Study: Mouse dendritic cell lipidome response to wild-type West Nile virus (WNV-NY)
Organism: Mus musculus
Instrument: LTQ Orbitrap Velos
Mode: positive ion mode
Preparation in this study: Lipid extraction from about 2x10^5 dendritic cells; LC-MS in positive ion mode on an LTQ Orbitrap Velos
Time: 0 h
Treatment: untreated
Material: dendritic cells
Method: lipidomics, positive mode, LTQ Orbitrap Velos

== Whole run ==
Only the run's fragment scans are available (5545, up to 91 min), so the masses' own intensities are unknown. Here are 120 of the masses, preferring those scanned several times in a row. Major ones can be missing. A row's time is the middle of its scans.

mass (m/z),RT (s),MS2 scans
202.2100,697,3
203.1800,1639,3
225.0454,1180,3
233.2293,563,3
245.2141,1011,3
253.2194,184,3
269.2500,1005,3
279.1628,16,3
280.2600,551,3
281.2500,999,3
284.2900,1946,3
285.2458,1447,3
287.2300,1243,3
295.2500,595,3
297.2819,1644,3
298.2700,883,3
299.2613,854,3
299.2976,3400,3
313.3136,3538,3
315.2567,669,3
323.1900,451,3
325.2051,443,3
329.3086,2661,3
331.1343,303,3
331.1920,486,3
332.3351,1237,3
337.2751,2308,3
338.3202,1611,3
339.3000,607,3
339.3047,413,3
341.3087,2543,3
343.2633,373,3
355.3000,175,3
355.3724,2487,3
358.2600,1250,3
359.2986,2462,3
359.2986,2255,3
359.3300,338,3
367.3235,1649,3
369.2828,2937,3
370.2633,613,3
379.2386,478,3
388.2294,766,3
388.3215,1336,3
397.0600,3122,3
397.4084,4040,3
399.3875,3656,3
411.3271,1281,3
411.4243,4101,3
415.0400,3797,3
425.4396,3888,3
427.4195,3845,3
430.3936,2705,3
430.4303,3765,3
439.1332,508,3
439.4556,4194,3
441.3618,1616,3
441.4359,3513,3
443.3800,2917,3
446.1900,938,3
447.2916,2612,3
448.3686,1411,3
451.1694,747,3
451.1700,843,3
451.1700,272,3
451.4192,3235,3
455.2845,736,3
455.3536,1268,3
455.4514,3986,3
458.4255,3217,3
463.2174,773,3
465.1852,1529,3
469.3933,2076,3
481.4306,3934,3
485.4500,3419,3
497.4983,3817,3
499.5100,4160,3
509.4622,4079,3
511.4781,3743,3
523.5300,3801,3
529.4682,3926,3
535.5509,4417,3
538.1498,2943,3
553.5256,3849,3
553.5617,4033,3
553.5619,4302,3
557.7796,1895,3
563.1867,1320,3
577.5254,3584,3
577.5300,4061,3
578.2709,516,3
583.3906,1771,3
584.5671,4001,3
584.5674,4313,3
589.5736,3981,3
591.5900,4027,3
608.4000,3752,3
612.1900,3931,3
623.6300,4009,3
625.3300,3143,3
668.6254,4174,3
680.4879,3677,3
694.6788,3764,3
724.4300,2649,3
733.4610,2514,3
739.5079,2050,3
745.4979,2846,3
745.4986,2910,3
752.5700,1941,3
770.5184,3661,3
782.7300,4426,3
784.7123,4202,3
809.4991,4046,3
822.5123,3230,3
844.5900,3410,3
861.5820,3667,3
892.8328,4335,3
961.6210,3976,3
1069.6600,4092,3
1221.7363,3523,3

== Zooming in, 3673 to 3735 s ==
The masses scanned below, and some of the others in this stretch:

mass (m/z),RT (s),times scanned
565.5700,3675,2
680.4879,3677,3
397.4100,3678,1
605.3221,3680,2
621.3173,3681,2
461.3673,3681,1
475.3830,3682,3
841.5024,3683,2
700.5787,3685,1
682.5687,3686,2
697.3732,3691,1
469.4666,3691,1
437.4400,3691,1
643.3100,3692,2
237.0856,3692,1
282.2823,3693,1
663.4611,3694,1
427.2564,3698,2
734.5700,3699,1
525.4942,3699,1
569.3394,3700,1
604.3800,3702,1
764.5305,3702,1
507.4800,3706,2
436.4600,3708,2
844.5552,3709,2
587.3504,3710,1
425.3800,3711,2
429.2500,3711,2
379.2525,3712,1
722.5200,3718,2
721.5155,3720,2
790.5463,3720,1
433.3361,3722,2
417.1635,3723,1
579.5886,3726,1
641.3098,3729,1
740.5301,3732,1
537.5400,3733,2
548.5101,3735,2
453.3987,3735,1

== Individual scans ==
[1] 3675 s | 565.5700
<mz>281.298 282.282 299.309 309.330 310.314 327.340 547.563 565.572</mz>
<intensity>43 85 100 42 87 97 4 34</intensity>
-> [M+H]+ of C36H72N2O2; probably N-[2-(hexadecanoylamino)ethyl]octadecanamide, CCCCCCCCCCCCCCCCCC(=O)NCCNC(=O)CCCCCCCCCCCCCCC or a near isomer.
Annotated peaks:
281.298 C18H37N2+
282.282 C18H36NO+
299.309 C18H39N2O+
309.330 C20H41N2+
310.314 C20H40NO+
327.340 C20H43N2O+
565.572 C36H73N2O2+ (precursor)

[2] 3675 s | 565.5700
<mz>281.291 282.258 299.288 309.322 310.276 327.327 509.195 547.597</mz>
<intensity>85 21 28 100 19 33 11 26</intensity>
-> [M+H]+ of C36H72N2O2; a weak lead is N-[2-(hexadecanoylamino)ethyl]octadecanamide, CCCCCCCCCCCCCCCCCC(=O)NCCNC(=O)CCCCCCCCCCCCCCC or something close to it. This scan alone may not settle the call.
Annotated peaks:
309.322 C21H41O+
310.276 C19H36NO2+
327.327 C21H43O2+

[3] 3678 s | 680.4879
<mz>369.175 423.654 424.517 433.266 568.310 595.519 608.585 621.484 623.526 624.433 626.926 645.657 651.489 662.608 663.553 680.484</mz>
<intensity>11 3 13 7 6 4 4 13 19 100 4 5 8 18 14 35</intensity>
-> Best ion formula, uncertain: C42H67NO4P+. This ion alone may not settle the call.

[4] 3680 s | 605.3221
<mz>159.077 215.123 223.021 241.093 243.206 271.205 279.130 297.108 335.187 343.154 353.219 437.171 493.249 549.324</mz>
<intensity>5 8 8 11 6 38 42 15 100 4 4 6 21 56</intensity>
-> The ion is C33H51O6P2+. This scan alone may not settle the call.

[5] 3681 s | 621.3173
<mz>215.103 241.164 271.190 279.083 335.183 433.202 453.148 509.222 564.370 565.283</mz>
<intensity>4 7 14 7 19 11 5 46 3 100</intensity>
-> The ion is C33H51O7P2+. This scan alone may not settle the call.

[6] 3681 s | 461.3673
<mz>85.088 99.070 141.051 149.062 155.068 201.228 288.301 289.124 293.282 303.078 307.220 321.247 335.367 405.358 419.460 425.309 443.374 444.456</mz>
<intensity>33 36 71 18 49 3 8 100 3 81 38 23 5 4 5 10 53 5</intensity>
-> Best ion formula, uncertain: C29H49O4+. This scan alone may not settle the call. Some main peaks are unassigned, so the spectrum may be mixed.

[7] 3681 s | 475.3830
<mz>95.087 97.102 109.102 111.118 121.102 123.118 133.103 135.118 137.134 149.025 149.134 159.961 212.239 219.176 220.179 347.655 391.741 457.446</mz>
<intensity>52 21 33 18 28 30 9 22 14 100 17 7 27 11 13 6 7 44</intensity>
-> Ion C30H51O4+, likely [M+H]+ of C30H50O4; structure open.
Annotated peaks:
95.087 C7H11+
97.102 C7H13+
109.102 C8H13+
111.118 C8H15+
121.102 C9H13+
123.118 C9H15+
133.103 C10H13+
135.118 C10H15+
137.134 C10H17+
149.025 C8H5O3+
149.134 C11H17+
219.176 C15H23O+

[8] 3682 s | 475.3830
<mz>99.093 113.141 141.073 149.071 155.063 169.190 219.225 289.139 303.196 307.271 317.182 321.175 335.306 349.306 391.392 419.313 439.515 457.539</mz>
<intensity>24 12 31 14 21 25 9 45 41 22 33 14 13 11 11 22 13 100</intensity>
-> Best ion formula, uncertain: C30H51O4+. This scan alone may not settle the call. Some main peaks are unassigned, so the spectrum may be mixed.

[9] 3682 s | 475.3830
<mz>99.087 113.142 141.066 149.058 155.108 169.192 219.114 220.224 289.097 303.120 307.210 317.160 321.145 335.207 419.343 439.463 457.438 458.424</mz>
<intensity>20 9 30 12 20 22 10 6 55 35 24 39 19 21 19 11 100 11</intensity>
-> Best ion formula, uncertain: C30H51O4+. This scan alone may not settle the call. Some main peaks are unassigned, so the spectrum may be mixed.

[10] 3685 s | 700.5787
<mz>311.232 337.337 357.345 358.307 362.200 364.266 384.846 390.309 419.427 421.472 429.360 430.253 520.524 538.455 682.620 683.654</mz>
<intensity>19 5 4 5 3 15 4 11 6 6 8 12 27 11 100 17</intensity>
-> The ion is C40H78NO8+. This scan alone may not settle the call. Some main peaks are unassigned, so the spectrum may be mixed.

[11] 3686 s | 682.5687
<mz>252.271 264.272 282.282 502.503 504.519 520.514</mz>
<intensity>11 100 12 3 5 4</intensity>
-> Probably HexCer 34:1;O2, C40H77NO8, as [M+H-H2O]+.
Annotated peaks:
252.271 C17H34N+
264.272 C18H34N+
282.282 C18H36NO+
504.519 C34H66NO+
520.514 C34H66NO2+

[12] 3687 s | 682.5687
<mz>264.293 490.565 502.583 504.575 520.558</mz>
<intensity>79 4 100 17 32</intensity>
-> The ion is C40H76NO7+. This scan alone may not settle the call. Some main peaks are unassigned, so the spectrum may be mixed.

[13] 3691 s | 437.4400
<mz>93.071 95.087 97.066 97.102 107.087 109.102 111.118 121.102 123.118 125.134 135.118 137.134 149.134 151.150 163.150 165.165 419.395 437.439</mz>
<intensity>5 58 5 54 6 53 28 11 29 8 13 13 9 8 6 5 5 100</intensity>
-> Ion C29H57O2+, likely [M+H]+ of C29H56O2; structure open.
Annotated peaks:
93.071 C7H9+
95.087 C7H11+
97.066 C6H9O+
97.102 C7H13+
107.087 C8H11+
109.102 C8H13+
111.118 C8H15+
121.102 C9H13+
123.118 C9H15+
125.134 C9H17+
135.118 C10H15+
137.134 C10H17+
149.134 C11H17+
151.150 C11H19+
163.150 C12H19+
165.165 C12H21+
437.439 C29H57O2+ (precursor)

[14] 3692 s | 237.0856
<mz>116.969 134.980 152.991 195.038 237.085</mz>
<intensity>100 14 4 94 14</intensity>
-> Likely calcium adduct ion: CaC8H21O3S+. This scan alone may not settle the call.

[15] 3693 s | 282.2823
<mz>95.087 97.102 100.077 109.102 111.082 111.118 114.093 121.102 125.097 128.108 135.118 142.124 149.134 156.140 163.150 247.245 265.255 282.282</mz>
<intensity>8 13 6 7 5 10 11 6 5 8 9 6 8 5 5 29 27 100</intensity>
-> Probably FA 18:1 amide, C18H35NO, as [M+H]+.
Annotated peaks:
95.087 C7H11+
97.102 C7H13+
100.077 C5H10NO+
109.102 C8H13+
111.082 C7H11O+
111.118 C8H15+
114.093 C6H12NO+
121.102 C9H13+
125.097 C8H13O+
128.108 C7H14NO+
135.118 C10H15+
142.124 C8H16NO+
149.134 C11H17+
156.140 C9H18NO+
247.245 C18H31+ (loss of H2O + NH3)
265.255 C18H33O+ (loss of NH3)
282.282 C18H36NO+ (precursor)

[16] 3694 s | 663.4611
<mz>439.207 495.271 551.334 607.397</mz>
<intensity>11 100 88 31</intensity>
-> [M+H]+ of C42H63O4P, probably Tris(2,4-di-tert-butylphenyl)phosphate, CC(C)(C)c1ccc(OP(=O)(Oc2ccc(C(C)(C)C)cc2C(C)(C)C)Oc2ccc(C(C)(C)C)cc2C(C)(C)C)c(C(C)(C)C)c1. Likely class: Organic phosphoric acids and derivatives.
Annotated peaks:
439.207 C26H32O4P+
495.271 C30H40O4P+
551.334 C34H48O4P+
607.397 C38H56O4P+ (loss of C4H8)
Ranked candidates for C42H63O4P [M+H]+:
Tris(2,4-di-tert-butylphenyl)phosphate, CC(C)(C)c1ccc(OP(=O)(Oc2ccc(C(C)(C)C)cc2C(C)(C)C)Oc2ccc(C(C)(C)C)cc2C(C)(C)C)c(C(C)(C)C)c1, p=0.80
tris(3,5-ditert-butylphenyl) phosphate, CC(C)(C)c1cc(OP(=O)(Oc2cc(C(C)(C)C)cc(C(C)(C)C)c2)Oc2cc(C(C)(C)C)cc(C(C)(C)C)c2)cc(C(C)(C)C)c1, p=0.04
not listed, p=0.16

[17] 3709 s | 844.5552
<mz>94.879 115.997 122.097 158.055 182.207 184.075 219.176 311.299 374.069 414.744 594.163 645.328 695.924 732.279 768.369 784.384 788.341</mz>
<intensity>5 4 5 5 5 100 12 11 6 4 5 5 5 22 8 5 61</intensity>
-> Best ion formula, uncertain: C48H79NO9P+. This scan alone may not settle the call.
Annotated peaks:
122.097 C8H12N+
184.075 C5H15NO4P+
219.176 C15H23O+
311.299 C20H39O2+
645.328 C35H50O9P+

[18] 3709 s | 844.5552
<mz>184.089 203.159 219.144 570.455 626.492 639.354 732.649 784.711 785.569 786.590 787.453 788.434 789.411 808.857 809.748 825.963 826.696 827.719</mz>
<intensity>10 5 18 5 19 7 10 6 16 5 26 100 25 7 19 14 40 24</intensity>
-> Best ion formula, uncertain: C48H79NO9P+. This scan alone may not settle the call.

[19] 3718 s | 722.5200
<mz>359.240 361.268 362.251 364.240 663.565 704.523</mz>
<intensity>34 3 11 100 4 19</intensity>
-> The ion is C41H73NO7P+. This scan alone may not settle the call.

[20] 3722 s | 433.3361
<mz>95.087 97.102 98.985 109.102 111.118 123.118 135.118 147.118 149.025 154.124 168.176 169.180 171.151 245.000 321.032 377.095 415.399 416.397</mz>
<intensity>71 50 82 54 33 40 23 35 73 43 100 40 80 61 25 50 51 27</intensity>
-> Best ion formula, uncertain: C27H45O4+. This scan alone may not settle the call.

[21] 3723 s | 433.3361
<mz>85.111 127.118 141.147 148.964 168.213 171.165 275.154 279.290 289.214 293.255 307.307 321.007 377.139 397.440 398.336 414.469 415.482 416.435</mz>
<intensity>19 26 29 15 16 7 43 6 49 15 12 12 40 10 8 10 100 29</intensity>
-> Best ion formula, uncertain: C27H45O4+. This scan alone may not settle the call. Some main peaks are unassigned, so the spectrum may be mixed.

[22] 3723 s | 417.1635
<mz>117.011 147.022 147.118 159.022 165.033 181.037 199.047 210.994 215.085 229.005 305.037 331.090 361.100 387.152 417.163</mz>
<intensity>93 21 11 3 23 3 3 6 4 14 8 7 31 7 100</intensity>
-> [M+H]+ of C19H30O6P2; a weak lead is CC(C)(C)c1ccc(OP2OCC3(COP(O)OC3)CO2)c(C(C)(C)C)c1 or something close to it.
Annotated peaks:
147.022 C5H8O3P+
147.118 C11H15+
210.994 C5H9O5P2+
305.037 C11H15O6P2+
331.090 C14H21O5P2+ (loss of C5H10O)
361.100 C15H23O6P2+ (loss of C4H8)
387.152 C18H29O5P2+ (loss of CH2O)
417.163 C19H31O6P2+ (precursor)
Ranked candidates for C19H30O6P2 [M+H]+:
CC(C)(C)c1ccc(OP2OCC3(COP(O)OC3)CO2)c(C(C)(C)C)c1, p=0.35
CC(C)(C)c1cccc(C(C)(C)C)c1OP1OCC2(COP(O)OC2)CO1 (in silico), p=0.03
not listed, p=0.62

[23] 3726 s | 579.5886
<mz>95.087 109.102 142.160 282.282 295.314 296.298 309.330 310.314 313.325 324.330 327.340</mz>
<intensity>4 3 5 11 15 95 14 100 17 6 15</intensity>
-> [M+H]+ of C37H74N2O2; a weak lead is N-[2-(heptadecanoylamino)ethyl]octadecanamide, CCCCCCCCCCCCCCCCCC(=O)NCCNC(=O)CCCCCCCCCCCCCCCC or something close to it. Likely class: Fatty Acyls.
Annotated peaks:
142.160 C9H20N+
282.282 C18H36NO+
295.314 C19H39N2+
296.298 C19H38NO+
309.330 C20H41N2+
310.314 C20H40NO+
313.325 C19H41N2O+
324.330 C21H42NO+
327.340 C20H43N2O+
Ranked candidates for C37H74N2O2 [M+H]+:
N-[2-(heptadecanoylamino)ethyl]octadecanamide, CCCCCCCCCCCCCCCCCC(=O)NCCNC(=O)CCCCCCCCCCCCCCCC, p=0.43
not listed, p=0.57

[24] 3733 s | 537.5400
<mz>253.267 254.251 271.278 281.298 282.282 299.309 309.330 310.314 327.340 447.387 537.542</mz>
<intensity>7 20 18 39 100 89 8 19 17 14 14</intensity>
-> Ion C34H69N2O2+, likely [M+H]+ of C34H68N2O2; structure open. Likely class: Fatty Acyls.
Annotated peaks:
253.267 C16H33N2+
254.251 C16H32NO+
271.278 C16H35N2O+
281.298 C18H37N2+
282.282 C18H36NO+
299.309 C18H39N2O+
309.330 C20H41N2+
310.314 C20H40NO+
327.340 C20H43N2O+
537.542 C34H69N2O2+ (precursor)

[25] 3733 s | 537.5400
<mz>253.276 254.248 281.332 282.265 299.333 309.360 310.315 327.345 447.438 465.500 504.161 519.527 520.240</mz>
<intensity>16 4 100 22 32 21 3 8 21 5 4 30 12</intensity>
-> The ion is C34H69N2O2+. This scan alone may not settle the call.

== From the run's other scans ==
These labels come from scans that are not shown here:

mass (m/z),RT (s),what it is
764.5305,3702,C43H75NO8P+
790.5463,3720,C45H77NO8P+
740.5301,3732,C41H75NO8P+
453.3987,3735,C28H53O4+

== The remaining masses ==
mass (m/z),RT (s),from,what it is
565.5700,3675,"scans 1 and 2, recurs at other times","likely N-[2-(hexadecanoylamino)ethyl]octadecanamide or an isomer, C36H72N2O2 [M+H]+, usually a lab contaminant (perhaps background, or a peak's tail)"
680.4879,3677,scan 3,tentatively C42H67NO4P+
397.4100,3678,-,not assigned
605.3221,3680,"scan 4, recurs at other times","probably C33H51O6P2+ (perhaps background, or a peak's tail)"
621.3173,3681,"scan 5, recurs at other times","probably C33H51O7P2+ (perhaps background, or a peak's tail)"
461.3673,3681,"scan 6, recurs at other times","tentatively C29H49O4+ (the spectrum may be mixed) (perhaps background, or a peak's tail)"
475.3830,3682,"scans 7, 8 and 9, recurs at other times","probably C30H50O4 [M+H]+ (perhaps background, or a peak's tail)"
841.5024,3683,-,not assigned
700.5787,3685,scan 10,probably C40H78NO8+ (the spectrum may be mixed)
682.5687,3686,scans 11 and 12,"likely HexCer 34:1;O2, C40H77NO8 [M+H-H2O]+"
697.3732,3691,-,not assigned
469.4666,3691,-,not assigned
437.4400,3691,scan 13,probably C29H56O2 [M+H]+
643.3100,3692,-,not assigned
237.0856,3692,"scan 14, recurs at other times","probably a calcium adduct ion (perhaps background, or a peak's tail)"
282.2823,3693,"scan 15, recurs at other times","likely FA 18:1 amide, C18H35NO [M+H]+, usually a lab contaminant (perhaps background, or a peak's tail)"
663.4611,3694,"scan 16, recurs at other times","likely Tris(2,4-di-tert-butylphenyl)phosphate, C42H63O4P [M+H]+, usually a lab contaminant (perhaps background, or a peak's tail)"
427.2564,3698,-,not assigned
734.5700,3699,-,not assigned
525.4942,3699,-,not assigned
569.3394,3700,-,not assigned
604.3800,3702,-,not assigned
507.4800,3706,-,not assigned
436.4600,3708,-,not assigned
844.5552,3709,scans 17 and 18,tentatively C48H79NO9P+
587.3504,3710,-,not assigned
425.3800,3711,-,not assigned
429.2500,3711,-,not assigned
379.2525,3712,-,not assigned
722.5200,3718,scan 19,probably C41H73NO7P+
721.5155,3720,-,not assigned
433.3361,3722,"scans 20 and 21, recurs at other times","tentatively C27H45O4+ (perhaps background, or a peak's tail)"
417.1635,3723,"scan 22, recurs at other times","tentatively CC(C)(C)c1ccc(OP2OCC3(COP(O)OC3)CO2)c(C(C)(C)C)c1 or an isomer, C19H30O6P2 [M+H]+, usually a lab contaminant (perhaps background, or a peak's tail)"
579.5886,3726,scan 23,"tentatively N-[2-(heptadecanoylamino)ethyl]octadecanamide or an isomer, C37H74N2O2 [M+H]+, usually a lab contaminant"
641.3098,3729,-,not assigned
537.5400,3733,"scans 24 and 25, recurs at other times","probably C34H68N2O2 [M+H]+ (perhaps background, or a peak's tail)"
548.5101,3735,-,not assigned